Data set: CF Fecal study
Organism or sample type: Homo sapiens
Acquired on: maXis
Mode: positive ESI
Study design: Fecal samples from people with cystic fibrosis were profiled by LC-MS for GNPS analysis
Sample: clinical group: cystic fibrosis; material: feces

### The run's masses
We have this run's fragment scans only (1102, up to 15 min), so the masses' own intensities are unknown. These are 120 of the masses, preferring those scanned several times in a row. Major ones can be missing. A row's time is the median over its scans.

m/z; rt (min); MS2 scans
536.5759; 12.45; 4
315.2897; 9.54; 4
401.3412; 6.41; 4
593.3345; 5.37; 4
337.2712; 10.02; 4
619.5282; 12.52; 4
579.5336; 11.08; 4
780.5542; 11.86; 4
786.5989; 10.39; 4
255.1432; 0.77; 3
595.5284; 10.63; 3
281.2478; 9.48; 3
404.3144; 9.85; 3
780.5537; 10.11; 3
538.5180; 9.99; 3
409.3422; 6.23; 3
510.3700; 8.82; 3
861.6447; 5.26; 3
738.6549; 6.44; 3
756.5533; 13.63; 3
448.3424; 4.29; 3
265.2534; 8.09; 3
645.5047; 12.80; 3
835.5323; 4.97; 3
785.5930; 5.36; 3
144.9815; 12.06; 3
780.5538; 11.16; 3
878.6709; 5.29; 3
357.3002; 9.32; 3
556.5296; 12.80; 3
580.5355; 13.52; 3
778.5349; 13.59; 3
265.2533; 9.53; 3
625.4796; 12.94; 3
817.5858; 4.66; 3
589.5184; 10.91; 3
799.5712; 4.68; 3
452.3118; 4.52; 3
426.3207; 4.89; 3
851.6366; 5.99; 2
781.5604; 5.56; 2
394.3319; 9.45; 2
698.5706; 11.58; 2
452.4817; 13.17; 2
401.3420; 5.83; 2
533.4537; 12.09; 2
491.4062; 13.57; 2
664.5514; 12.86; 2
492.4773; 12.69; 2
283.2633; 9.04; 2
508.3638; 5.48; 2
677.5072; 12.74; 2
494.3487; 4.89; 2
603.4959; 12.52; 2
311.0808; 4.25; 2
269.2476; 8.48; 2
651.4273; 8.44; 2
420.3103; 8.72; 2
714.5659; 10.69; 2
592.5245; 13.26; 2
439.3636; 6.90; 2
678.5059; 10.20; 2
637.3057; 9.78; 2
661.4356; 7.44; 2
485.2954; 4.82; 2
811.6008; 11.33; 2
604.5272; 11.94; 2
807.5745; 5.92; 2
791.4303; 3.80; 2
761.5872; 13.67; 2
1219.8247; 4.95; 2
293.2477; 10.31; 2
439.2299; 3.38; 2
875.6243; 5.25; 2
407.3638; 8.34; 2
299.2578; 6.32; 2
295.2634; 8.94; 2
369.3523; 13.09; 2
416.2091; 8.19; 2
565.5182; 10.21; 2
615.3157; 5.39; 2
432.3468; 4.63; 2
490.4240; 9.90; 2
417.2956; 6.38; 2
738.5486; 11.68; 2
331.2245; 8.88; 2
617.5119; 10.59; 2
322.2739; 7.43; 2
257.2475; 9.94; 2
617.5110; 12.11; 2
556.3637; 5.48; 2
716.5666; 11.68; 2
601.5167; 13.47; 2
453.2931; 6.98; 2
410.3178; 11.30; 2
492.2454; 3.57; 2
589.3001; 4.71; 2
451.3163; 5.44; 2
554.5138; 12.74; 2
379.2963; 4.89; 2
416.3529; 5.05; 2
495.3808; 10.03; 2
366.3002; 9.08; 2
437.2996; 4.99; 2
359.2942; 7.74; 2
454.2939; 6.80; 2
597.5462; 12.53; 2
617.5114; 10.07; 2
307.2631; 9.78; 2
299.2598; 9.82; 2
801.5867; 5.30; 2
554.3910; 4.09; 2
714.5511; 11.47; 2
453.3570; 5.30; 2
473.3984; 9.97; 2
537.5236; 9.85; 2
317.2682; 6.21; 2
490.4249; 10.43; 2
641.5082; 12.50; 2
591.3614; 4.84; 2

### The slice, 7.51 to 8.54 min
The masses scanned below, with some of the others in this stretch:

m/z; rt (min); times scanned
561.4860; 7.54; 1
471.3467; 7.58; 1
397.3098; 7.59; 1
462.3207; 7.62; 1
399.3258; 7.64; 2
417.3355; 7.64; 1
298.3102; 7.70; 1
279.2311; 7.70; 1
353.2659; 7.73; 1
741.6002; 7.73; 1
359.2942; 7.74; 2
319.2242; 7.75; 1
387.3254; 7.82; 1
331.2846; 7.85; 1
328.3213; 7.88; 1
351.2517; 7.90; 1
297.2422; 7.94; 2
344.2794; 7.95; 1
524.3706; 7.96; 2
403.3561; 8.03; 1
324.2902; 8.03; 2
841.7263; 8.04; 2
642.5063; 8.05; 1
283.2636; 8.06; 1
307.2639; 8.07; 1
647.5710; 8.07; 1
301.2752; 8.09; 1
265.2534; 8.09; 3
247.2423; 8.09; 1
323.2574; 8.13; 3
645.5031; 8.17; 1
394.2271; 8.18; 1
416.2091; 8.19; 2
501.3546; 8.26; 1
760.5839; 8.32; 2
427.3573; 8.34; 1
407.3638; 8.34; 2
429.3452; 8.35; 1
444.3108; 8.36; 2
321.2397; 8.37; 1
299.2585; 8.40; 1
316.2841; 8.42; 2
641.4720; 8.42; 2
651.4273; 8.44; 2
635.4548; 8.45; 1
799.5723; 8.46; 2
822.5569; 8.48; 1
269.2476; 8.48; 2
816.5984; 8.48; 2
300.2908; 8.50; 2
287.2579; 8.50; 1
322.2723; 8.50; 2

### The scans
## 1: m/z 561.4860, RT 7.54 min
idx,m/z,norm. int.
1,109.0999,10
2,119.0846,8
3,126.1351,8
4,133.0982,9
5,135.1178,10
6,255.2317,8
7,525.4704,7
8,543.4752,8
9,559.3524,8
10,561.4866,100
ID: Best ion formula, uncertain: C36H65O4+.

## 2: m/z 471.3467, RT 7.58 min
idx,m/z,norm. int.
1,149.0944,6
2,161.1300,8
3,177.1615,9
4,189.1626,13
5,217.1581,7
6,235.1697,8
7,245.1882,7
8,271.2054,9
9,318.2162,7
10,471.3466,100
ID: Composition C30H47O4+; not identified further. (p = 0.99). Likely class: Prenol lipids.
Possible structures for C30H46O4 [M+H]+ (probability):
Enoxolone, CC1(C(=O)O)CCC2(C)CCC3(C)C(=C2C1)CC(=O)C1C2(C)CCC(O)C(C)(C)C2CCC13C (15%)
COC(=O)C1CCC2(C)CCC3(C)C(=CC(=O)C4C5(C)CCC(O)C(C)(C)C5CCC43C)C2C1 (13%)
CC1(OC=O)CCC2(C)CCC3(C)C(=CC(=O)C4C5(C)CCC(O)C(C)(C)C5CCC43C)C2C1 (9%)
CC1(C)CCC2(C(=O)O)CCC3(C)C(=CC(=O)C4C5(C)CCC(O)C(C)(C)C5CCC43C)C2C1 (3%)
something else (60%)
Annotated peaks:
189.1626 C14H21+
217.1581 C15H21O+
235.1697 C15H23O2+
245.1882 C17H25O+
271.2054 C19H27O+
471.3466 C30H47O4+ (precursor)

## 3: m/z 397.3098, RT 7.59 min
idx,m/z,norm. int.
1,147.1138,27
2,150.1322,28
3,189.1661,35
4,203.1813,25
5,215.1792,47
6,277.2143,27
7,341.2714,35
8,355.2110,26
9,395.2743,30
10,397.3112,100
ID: Best ion formula, uncertain: C27H41O2+. Much of the strong signal is not assigned to this ion.

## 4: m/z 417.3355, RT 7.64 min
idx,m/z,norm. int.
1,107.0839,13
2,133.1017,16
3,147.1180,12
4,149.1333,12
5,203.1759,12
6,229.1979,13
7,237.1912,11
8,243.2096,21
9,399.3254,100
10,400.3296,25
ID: Composition C27H45O3+; not identified further. (p = 1.00). Likely class: Steroids and steroid derivatives.
Possible structures for C27H44O3 [M+H]+ (probability):
Calcitriol, C=C1C(=CC=C2CCCC3(C)C2CCC3C(C)CCCC(C)(C)O)CC(O)CC1O (27%)
3-hydroxy-5-cholestenoic acid, CC(CCCC(C)C1CCC2C3CC=C4CC(O)CCC4(C)C3CCC12C)C(=O)O (12%)
Secalciferol, C=C1CCC(O)CC1=CC=C1CCCC2(C)C1CCC2C(C)CCC(O)C(C)(C)O (9%)
3alpha-hydroxy-5alpha-cholest-7-en-26-oic acid, CC(CCCC(C)C1CCC2C3=CCC4CC(O)CCC4(C)C3CCC21C)C(=O)O (4%)
something else (48%)
Annotated peaks:
133.1017 C10H13+
243.2096 C18H27+
399.3254 C27H43O2+

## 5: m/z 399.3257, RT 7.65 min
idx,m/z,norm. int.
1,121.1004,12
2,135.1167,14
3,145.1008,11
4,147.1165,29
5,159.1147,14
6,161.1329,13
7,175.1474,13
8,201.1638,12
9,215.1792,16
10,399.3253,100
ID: Composition C27H43O2+; not identified further. (p = 1.00). Likely class: Steroids and steroid derivatives.
Annotated peaks:
121.1004 C9H13+
135.1167 C10H15+
145.1008 C11H13+
147.1165 C11H15+
161.1329 C12H17+
175.1474 C13H19+
201.1638 C15H21+
215.1792 C16H23+
399.3253 C27H43O2+ (precursor)

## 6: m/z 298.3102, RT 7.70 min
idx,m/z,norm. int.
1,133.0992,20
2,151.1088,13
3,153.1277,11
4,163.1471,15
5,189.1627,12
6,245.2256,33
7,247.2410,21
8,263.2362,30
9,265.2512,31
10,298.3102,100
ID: Best ion formula, uncertain: C19H40NO+. Much of the strong signal is not assigned to this ion.

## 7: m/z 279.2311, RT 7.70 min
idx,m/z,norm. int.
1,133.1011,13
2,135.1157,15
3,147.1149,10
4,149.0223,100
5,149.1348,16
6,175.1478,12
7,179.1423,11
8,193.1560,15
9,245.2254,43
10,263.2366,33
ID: Best ion formula, uncertain: C18H31O2+. Much of the strong signal is not assigned to this ion.

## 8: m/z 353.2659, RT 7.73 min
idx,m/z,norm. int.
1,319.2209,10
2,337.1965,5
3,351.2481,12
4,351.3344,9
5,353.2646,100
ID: Best ion formula, uncertain: C19H38NaO4+. A better scan would help confirm this.

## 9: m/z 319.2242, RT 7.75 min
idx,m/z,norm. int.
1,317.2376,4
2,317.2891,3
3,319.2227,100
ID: Composition C18H32NaO3+; not identified further. Another ion of the same compound would help confirm this.

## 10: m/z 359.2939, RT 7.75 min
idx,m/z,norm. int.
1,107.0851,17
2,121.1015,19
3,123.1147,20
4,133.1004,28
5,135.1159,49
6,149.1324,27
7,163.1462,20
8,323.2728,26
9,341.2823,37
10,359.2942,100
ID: Composition C24H39O2+; not identified further. (p = 1.00). Likely class: Steroids and steroid derivatives.
Annotated peaks:
107.0851 C8H11+
121.1015 C9H13+
133.1004 C10H13+
135.1159 C10H15+
149.1324 C11H17+
323.2728 C24H35+
341.2823 C24H37O+
359.2942 C24H39O2+ (precursor)

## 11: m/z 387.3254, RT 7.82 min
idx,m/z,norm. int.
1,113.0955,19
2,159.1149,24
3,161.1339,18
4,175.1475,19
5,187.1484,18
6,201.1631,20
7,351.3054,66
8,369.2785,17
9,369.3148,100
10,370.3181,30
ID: Best ion formula, uncertain: C26H43O2+. (p = 0.90).
Possible structures for C26H42O2 [M+H]+ (probability):
CC(=O)CCCC(C)C1CCC2C3CC=C4CC(O)CCC4(C)C3CCC12C (23%)
CCC(=O)CCC(C)C1CCC2C3CC=C4CC(O)CCC4(C)C3CCC12C (12%)
CC(CCC1(O)CC1)C1CCC2C3CC=C4CC(O)CCC4(C)C3CCC12C (11%)
something else (54%)
Annotated peaks:
113.0955 C7H13O+
175.1475 C13H19+
187.1484 C14H19+
201.1631 C15H21+
351.3054 C26H39+
369.3148 C26H41O+

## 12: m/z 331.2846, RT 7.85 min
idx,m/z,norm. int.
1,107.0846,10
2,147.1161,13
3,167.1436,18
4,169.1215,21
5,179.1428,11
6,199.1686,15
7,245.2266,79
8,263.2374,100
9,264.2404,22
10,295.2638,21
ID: C19H39O4+; most likely C19H38O4 as [M+H]+. No structure assigned. (p = 0.99). Likely class: Fatty Acyls.
Annotated peaks:
107.0846 C8H11+
147.1161 C11H15+
169.1215 C10H17O2+
179.1428 C12H19O+
199.1686 C12H23O2+
245.2266 C18H29+
263.2374 C18H31O+
295.2638 C19H35O2+

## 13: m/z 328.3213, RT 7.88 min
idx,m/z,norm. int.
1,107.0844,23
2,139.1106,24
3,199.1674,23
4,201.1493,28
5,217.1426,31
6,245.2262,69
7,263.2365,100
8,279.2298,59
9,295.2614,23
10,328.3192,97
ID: Best ion formula, uncertain: C20H42NO2+. Much of the strong signal is not assigned to this ion.

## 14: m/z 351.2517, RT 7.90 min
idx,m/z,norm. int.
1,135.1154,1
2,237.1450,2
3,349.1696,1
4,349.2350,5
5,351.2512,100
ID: Best ion formula, uncertain: C19H36NaO4+. A better scan would help confirm this.

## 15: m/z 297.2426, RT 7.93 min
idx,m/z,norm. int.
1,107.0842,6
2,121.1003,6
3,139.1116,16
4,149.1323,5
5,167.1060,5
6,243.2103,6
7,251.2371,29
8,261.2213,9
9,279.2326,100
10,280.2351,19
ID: C18H33O3+; most likely C18H32O3 as [M+H]+. No structure assigned. (p = 0.87).
Annotated peaks:
121.1003 C9H13+
139.1116 C9H15O+
149.1323 C11H17+
167.1060 C10H15O2+
243.2103 C18H27+
251.2371 C17H31O+
261.2213 C18H29O+
279.2326 C18H31O2+

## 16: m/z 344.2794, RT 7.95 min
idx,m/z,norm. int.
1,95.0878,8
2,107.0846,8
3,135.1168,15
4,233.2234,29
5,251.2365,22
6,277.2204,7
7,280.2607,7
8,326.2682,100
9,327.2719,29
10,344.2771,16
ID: Best ion formula, uncertain: C19H38NO4+. Another ion of the same compound would help confirm this. (p = 0.72).
Annotated peaks:
107.0846 C8H11+
135.1168 C10H15+
251.2365 C17H31O+
326.2682 C19H36NO3+
344.2771 C19H38NO4+ (precursor)

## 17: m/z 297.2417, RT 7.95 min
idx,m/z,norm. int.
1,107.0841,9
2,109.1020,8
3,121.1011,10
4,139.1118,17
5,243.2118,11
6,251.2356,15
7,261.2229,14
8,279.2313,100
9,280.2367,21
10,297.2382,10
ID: C18H33O3+; most likely C18H32O3 as [M+H]+. No structure assigned. (p = 0.84).
Annotated peaks:
121.1011 C9H13+
139.1118 C9H15O+
251.2356 C17H31O+
279.2313 C18H31O2+
297.2382 C18H33O3+ (precursor)

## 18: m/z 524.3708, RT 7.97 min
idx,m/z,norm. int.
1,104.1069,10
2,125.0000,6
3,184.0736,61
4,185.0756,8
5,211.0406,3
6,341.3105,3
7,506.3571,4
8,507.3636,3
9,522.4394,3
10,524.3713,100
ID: LPC 18:0, C26H54NO7P, [M+H]+; lysophosphatidylcholine by its class-specific fragments.
Annotated peaks:
104.1069 C5H14NO+
125.0000 C2H6O4P+
184.0736 C5H15NO4P+
506.3571 C26H53NO6P+
524.3713 C26H55NO7P+ (precursor)

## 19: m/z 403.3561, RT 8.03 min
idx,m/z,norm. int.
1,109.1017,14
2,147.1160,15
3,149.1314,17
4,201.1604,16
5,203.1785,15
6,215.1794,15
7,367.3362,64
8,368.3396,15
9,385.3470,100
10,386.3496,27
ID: Composition C27H47O2+; not identified further. (p = 1.00). Likely class: Steroids and steroid derivatives. Possibly formed in the source.
Annotated peaks:
109.1017 C8H13+
147.1160 C11H15+
149.1314 C11H17+
203.1785 C15H23+
215.1794 C16H23+
367.3362 C27H43+
385.3470 C27H45O+

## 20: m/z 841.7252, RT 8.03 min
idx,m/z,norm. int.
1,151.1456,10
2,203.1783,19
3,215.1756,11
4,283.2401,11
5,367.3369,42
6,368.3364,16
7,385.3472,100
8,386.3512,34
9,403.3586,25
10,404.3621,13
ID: Best ion formula, uncertain: C54H97O6+. (p = 0.82).
Annotated peaks:
203.1783 C15H23+
283.2401 C21H31+
367.3369 C27H43+
385.3472 C27H45O+
404.3621 C27H48O2+•

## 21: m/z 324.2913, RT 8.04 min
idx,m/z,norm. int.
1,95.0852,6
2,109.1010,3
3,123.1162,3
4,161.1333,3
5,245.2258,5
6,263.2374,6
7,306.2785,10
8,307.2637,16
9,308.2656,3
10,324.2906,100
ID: Composition C20H38NO2+; not identified further. (p = 1.00).
Annotated peaks:
95.0852 C7H11+
109.1010 C8H13+
123.1162 C9H15+
245.2258 C18H29+
263.2374 C18H31O+
306.2785 C20H36NO+
307.2637 C20H35O2+
324.2906 C20H38NO2+ (precursor)

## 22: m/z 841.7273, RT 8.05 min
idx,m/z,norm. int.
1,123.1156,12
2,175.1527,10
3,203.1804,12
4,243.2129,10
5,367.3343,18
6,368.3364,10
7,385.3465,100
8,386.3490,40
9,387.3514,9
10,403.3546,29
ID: Composition C54H97O6+; not identified further. (p = 0.96). Likely class: Steroids and steroid derivatives.
Possible structures for C27H48O3 [2M+H]+ (probability):
CC(CO)CCCC(C)C1CCC2C3CC(O)C4CC(O)CCC4(C)C3CCC12C (21%)
5beta-Cholestane-3alpha,7alpha,26-triol, CC(CO)CCCC(C)C1CCC2C3C(O)CC4CC(O)CCC4(C)C3CCC12C (7%)
CC(CO)CCCC(C)C1CC(O)C2C3CCC4CC(O)CCC4(C)C3CCC12C (6%)
5beta-Cholestane-3beta,7alpha,25-triol, CC(CCCC(C)(C)O)C1CCC2C3C(O)CC4CC(O)CCC4(C)C3CCC12C (3%)
something else (63%)
Annotated peaks:
123.1156 C9H15+
367.3343 C27H43+
385.3465 C27H45O+
403.3546 C27H47O2+

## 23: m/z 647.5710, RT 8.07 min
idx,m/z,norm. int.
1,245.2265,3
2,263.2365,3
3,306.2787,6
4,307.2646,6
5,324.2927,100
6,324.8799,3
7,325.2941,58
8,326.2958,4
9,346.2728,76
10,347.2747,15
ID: Best ion formula, uncertain: C40H75N2O4+. Another ion of the same compound would help confirm this.

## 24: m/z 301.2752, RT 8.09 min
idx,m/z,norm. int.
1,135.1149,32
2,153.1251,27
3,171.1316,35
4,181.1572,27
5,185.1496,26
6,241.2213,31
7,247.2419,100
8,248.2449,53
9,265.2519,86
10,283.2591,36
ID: Best ion formula, uncertain: C18H37O3+. Much of the strong signal is not assigned to this ion.

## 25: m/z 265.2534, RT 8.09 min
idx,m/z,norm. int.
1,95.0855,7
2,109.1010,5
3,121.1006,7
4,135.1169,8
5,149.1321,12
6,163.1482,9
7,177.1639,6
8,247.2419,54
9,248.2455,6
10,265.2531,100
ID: Composition C18H33O+; not identified further. (p = 1.00). Likely class: Fatty Acyls.
Annotated peaks:
95.0855 C7H11+
109.1010 C8H13+
121.1006 C9H13+
135.1169 C10H15+
149.1321 C11H17+
163.1482 C12H19+
177.1639 C13H21+
247.2419 C18H31+
265.2531 C18H33O+ (precursor)

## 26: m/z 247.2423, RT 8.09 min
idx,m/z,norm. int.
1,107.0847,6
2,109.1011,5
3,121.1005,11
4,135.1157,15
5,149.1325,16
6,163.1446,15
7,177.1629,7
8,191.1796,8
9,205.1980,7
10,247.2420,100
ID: Composition C18H31+; not identified further. (p = 1.00).
Annotated peaks:
107.0847 C8H11+
109.1011 C8H13+
121.1005 C9H13+
135.1157 C10H15+
149.1325 C11H17+
177.1629 C13H21+
191.1796 C14H23+
247.2420 C18H31+ (precursor)

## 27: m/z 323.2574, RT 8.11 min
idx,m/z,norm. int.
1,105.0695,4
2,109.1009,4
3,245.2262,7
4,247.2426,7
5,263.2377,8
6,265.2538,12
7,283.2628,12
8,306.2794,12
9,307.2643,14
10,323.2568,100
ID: Composition C20H35O3+; not identified further. A better scan would help confirm this. (p = 0.91).
Annotated peaks:
105.0695 C8H9+
109.1009 C8H13+
245.2262 C18H29+
247.2426 C18H31+
263.2377 C18H31O+
323.2568 C20H35O3+ (precursor)

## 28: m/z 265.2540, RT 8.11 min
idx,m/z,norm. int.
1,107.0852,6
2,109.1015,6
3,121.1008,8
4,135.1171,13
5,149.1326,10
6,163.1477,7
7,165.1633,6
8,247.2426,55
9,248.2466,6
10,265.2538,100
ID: Precursor ion composition C18H33O+; no structure assigned.
Annotated peaks:
107.0852 C8H11+
109.1015 C8H13+
121.1008 C9H13+
135.1171 C10H15+
149.1326 C11H17+
163.1477 C12H19+
165.1633 C12H21+
247.2426 C18H31+
265.2538 C18H33O+ (precursor)

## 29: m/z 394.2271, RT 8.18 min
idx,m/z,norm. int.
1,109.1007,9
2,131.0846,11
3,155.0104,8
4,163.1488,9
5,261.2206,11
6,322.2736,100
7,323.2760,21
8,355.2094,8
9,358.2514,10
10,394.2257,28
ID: Fragments with one fitting formula: 131.0846 C10H11+, 109.1007 C8H13+.

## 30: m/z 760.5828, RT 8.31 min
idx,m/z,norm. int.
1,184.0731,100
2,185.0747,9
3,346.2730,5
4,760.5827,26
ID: C42H83NO8P+; most likely C42H82NO8P as [M+H]+. No structure assigned. (p = 0.91). Likely class: Glycerophospholipids.
Annotated peaks:
184.0731 C5H15NO4P+
346.2730 C22H36NO2+
760.5827 C42H83NO8P+ (precursor)

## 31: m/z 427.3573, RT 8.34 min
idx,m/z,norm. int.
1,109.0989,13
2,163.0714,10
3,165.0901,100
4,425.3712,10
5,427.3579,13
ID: Tentatively CC(C)=CCCC(C)=CCCC(C)CCCC1(C)CCc2c(C)c(O)c(C)c(C)c2O1 or a related isomer (C29H46O2, [M+H]+). (p = 0.51). Likely class: Prenol lipids.
Possible structures for C29H46O2 [M+H]+ (probability):
CC(C)=CCCC(C)=CCCC(C)CCCC1(C)CCc2c(C)c(O)c(C)c(C)c2O1 (33%)
Cc1c(C)c2c(c(C)c1O)CCC(C)(CCCC(C)CC=CC(C)C=CCC(C)C)O2 (8%)
CC(C)=CCCC(C)CCCC(C)=CCCC1(C)CCc2c(C)c(O)c(C)c(C)c2O1 (in silico) (3%)
something else (56%)
Annotated peaks:
165.0901 C10H13O2+
427.3579 C29H47O2+ (precursor)

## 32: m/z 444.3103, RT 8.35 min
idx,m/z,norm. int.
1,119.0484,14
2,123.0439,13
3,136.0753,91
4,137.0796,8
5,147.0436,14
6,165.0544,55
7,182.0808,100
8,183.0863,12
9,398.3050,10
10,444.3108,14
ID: FA 18:2 amide of tyrosine, C27H41NO4, [M+H]+ (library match). (N-acyl amide).
Annotated peaks:
119.0484 C8H7O+
123.0439 C7H7O2+
136.0753 C8H10NO+
147.0436 C9H7O2+
165.0544 C9H9O3+
182.0808 C9H12NO3+
444.3108 C27H42NO4+ (precursor)

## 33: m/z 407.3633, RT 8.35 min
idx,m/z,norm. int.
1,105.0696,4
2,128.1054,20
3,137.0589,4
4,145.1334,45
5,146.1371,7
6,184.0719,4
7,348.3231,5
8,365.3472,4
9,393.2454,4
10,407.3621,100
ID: C25H47N2O2+; most likely C25H46N2O2 as [M+H]+. No structure assigned. A better scan would help confirm this. (p = 0.85).
Annotated peaks:
105.0696 C8H9+
137.0589 C8H9O2+
145.1334 C7H17N2O+
407.3621 C25H47N2O2+ (precursor)

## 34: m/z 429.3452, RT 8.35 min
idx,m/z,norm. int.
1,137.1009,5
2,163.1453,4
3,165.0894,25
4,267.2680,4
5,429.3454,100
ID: Comes out with scan 33, and together they fit one molecule, C25H46N2O2, as [M+H]+ there and [M+Na]+ here. So this ion is probably C25H46N2NaO2+.

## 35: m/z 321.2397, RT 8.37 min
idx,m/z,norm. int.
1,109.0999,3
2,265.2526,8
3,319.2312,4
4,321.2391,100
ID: Best ion formula, uncertain: C18H34NaO3+. (p = 0.51).
Possible structures for C18H34O3 [M+Na]+ (probability):
FA 18:1+1O, CCCCCCCCC1OC1CCCCCCCC(=O)O (32%)
something else (68%)

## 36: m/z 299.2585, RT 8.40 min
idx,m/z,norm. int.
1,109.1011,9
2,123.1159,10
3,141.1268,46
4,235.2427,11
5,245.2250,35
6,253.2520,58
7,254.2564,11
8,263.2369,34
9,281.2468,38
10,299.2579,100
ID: Composition C18H35O3+; not identified further. (p = 1.00).
Annotated peaks:
109.1011 C8H13+
123.1159 C9H15+
141.1268 C9H17O+
235.2427 C17H31+
245.2250 C18H29+
253.2520 C17H33O+
263.2369 C18H31O+
281.2468 C18H33O2+
299.2579 C18H35O3+ (precursor)

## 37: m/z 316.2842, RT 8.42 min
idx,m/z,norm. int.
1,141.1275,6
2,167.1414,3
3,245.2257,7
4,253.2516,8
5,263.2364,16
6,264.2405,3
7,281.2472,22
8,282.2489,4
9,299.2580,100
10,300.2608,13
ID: Composition C18H38NO3+; not identified further. (p = 1.00). Likely class: Fatty Acyls.
Annotated peaks:
141.1275 C9H17O+
245.2257 C18H29+
253.2516 C17H33O+
263.2364 C18H31O+
281.2472 C18H33O2+
299.2580 C18H35O3+

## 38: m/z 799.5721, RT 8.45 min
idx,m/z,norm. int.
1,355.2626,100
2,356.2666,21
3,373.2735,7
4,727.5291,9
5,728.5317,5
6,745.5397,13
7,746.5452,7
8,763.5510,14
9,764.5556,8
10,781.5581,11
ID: Tentatively CC(CCC(=O)OC1CCC2(C)C(C1)CC(O)C1C2CC(O)C2(C)C(C(C)CCC(=O)O)CCC12)C1CCC2C3C(O)CC4CC(O)CCC4(C)C3CC(O)C12C or a related isomer (C48H78O9, [M+H]+). (p = 0.52).
Possible structures for C48H78O9 [M+H]+ (probability):
CC(CCC(=O)OC1CCC2(C)C(C1)CC(O)C1C2CC(O)C2(C)C(C(C)CCC(=O)O)CCC12)C1CCC2C3C(O)CC4CC(O)CCC4(C)C3CC(O)C12C (35%)
CC(CCC(=O)OC(=O)CCC(C)C1CCC2C3C(O)CC4CC(O)CCC4(C)C3CC(O)C12C)C1CCC2C3C(O)CC4CC(O)CCC4(C)C3CC(O)C12C (7%)
something else (58%)
Annotated peaks:
355.2626 C24H35O2+
373.2735 C24H37O3+
727.5291 C48H71O5+
745.5397 C48H73O6+
763.5510 C48H75O7+
781.5581 C48H77O8+

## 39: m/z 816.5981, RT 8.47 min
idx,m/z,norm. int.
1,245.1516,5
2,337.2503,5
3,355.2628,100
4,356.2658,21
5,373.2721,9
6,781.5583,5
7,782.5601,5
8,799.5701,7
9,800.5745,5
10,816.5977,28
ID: Appears at about the same time as scan 38, and the two masses fit one molecule, C48H78O9, as [M+H]+ there and [M+NH4]+ here. That would make the ion C48H82NO9+.
Possible structures for C48H78O9 [M+NH4]+ (probability):
CC(CCC(=O)OC1CCC2(C)C(C1)CC(O)C1C2CC(O)C2(C)C(C(C)CCC(=O)O)CCC12)C1CCC2C3C(O)CC4CC(O)CCC4(C)C3CC(O)C12C (38%)
CC(CCC(=O)OC(=O)CCC(C)C1CCC2C3C(O)CC4CC(O)CCC4(C)C3CC(O)C12C)C1CCC2C3C(O)CC4CC(O)CCC4(C)C3CC(O)C12C (9%)
CC(CCC(=O)O)C1CCC2C3C(O)CC4CCCC(C5CC(O)CC6CC(O)C7C8CCC(C(C)CCC(=O)O)C8(C)C(O)CC7C65C)C4(C)C3CC(O)C12C (6%)
something else (47%)
Annotated peaks:
245.1516 C16H21O2+
337.2503 C24H33O+
355.2628 C24H35O2+
373.2721 C24H37O3+
781.5583 C48H77O8+
799.5701 C48H79O9+
816.5977 C48H82NO9+ (precursor)

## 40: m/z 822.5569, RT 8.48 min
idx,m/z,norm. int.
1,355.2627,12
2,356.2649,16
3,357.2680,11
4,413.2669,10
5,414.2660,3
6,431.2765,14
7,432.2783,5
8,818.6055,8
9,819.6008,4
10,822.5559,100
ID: Best ion formula, uncertain: C48H78NaO9+. The selected precursor is its M+1 isotope peak.

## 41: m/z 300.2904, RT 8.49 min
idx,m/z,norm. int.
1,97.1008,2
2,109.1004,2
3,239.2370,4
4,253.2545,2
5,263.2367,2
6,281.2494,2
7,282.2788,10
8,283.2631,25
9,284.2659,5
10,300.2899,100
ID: [M+H]+ of C18H37NO2; probably Palmitoylethanolamide, CCCCCCCCCCCCCCCC(=O)NCCO or a near isomer. A better scan would help confirm this. (p = 0.71).
Possible structures for C18H37NO2 [M+H]+ (probability):
Palmitoylethanolamide, CCCCCCCCCCCCCCCC(=O)NCCO (35%)
something else (65%)
Annotated peaks:
97.1008 C7H13+
109.1004 C8H13+
239.2370 C16H31O+
282.2788 C18H36NO+
283.2631 C18H35O2+
300.2899 C18H38NO2+ (precursor)

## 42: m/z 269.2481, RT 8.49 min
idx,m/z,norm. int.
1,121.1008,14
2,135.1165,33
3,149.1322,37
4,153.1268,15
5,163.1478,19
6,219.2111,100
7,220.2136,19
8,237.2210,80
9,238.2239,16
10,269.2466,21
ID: Composition C17H33O2+; not identified further. (p = 1.00). Likely class: Fatty Acyls.
Annotated peaks:
121.1008 C9H13+
135.1165 C10H15+
153.1268 C10H17O+
219.2111 C16H27+
237.2210 C16H29O+
269.2466 C17H33O2+ (precursor)

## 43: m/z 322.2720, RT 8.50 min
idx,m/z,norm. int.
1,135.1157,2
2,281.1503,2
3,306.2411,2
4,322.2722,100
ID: Elutes with scan 41, and the two masses fit one molecule, C18H37NO2, as [M+H]+ there and [M+Na]+ here. So this ion is probably C18H37NNaO2+.
Possible structures for C18H37NO2 [M+Na]+ (probability):
Palmitoylethanolamide, CCCCCCCCCCCCCCCC(=O)NCCO (17%)
something else (83%)
Annotated peaks:
135.1157 C10H15+
306.2411 C17H33NNaO2+
322.2722 C18H37NNaO2+ (precursor)

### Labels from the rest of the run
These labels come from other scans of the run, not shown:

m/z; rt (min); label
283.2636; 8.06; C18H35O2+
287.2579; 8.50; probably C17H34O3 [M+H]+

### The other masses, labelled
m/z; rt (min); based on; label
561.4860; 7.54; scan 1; tentatively C36H65O4+
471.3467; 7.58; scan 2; C30H47O4+
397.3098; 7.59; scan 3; tentatively C27H41O2+ (the spectrum may be mixed)
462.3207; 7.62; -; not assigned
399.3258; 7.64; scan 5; C27H43O2+
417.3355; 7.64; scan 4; C27H45O3+
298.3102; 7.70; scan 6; tentatively C19H40NO+ (the spectrum may be mixed)
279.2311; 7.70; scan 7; tentatively C18H31O2+ (the spectrum may be mixed)
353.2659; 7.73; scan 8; tentatively C19H38NaO4+
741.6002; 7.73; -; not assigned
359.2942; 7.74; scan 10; C24H39O2+
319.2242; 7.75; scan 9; probably C18H32NaO3+
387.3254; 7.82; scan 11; tentatively C26H43O2+
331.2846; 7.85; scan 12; probably C19H38O4 [M+H]+
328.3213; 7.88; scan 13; tentatively C20H42NO2+ (the spectrum may be mixed)
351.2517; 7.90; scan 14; tentatively C19H36NaO4+
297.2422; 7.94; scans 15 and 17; probably C18H32O3 [M+H]+
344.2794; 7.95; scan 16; tentatively C19H38NO4+
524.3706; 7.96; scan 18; LPC 18:0, C26H54NO7P [M+H]+
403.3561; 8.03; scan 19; C27H47O2+
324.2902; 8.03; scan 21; C20H38NO2+
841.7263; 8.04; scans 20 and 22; tentatively C54H97O6+
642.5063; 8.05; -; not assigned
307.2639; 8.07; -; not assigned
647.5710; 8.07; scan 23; tentatively C40H75N2O4+
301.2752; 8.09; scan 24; tentatively C18H37O3+ (the spectrum may be mixed)
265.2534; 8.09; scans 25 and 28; C18H33O+
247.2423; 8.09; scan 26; C18H31+
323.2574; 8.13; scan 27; probably C20H35O3+
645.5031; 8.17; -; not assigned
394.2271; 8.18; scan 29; not assigned
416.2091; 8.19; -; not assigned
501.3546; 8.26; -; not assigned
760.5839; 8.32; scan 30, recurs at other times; probably C42H82NO8P [M+H]+ (perhaps background, or a peak's tail)
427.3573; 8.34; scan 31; tentatively CC(C)=CCCC(C)=CCCC(C)CCCC1(C)CCc2c(C)c(O)c(C)c(C)c2O1 or an isomer, C29H46O2 [M+H]+
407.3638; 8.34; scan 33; probably C25H46N2O2 [M+H]+
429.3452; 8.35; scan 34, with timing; probably [M+Na]+ of the molecule that gives 407.3638 (C25H46N2O2)
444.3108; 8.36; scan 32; putatively FA 18:2 amide of tyrosine, C27H41NO4 [M+H]+
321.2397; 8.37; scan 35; tentatively C18H34NaO3+
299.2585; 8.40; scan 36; C18H35O3+
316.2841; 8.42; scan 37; C18H38NO3+
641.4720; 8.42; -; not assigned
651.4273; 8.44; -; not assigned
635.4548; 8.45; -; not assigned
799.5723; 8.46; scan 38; tentatively CC(CCC(=O)OC1CCC2(C)C(C1)CC(O)C1C2CC(O)C2(C)C(C(C)CCC(=O)O)CCC12)C1CCC2C3C(O)CC4CC(O)CCC4(C)C3CC(O)C12C or an isomer, C48H78O9 [M+H]+
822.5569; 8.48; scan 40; perhaps an isotope peak of C48H78NaO9+
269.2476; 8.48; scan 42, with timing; probably [M+H-H2O]+ of the molecule that gives 287.2579 (C17H34O3)
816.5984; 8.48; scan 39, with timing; probably [M+NH4]+ of the molecule that gives 799.5723 (C48H78O9)
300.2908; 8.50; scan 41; likely Palmitoylethanolamide or an isomer, C18H37NO2 [M+H]+
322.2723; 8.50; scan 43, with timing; probably [M+Na]+ of the molecule that gives 300.2908 (likely Palmitoylethanolamide or an isomer)

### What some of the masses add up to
- At 8.34 min, 2 masses probably come from one molecule, C25H46N2O2: 407.3638 [M+H]+ and 429.3452 [M+Na]+.
- At 8.46 min, 2 masses probably come from one molecule, tentatively CC(CCC(=O)OC1CCC2(C)C(C1)CC(O)C1C2CC(O)C2(C)C(C(C)CCC(=O)O)CCC12)C1CCC2C3C(O)CC4CC(O)CCC4(C)C3CC(O)C12C or an isomer (C48H78O9): 799.5723 [M+H]+ and 816.5984 [M+NH4]+.
- At 8.50 min, 2 masses probably come from one molecule, likely Palmitoylethanolamide or an isomer (C18H37NO2): 300.2908 [M+H]+ and 322.2723 [M+Na]+.
- At 8.50 min, 2 masses probably come from one molecule, C17H34O3: 287.2579 [M+H]+ and 269.2476 [M+H-H2O]+.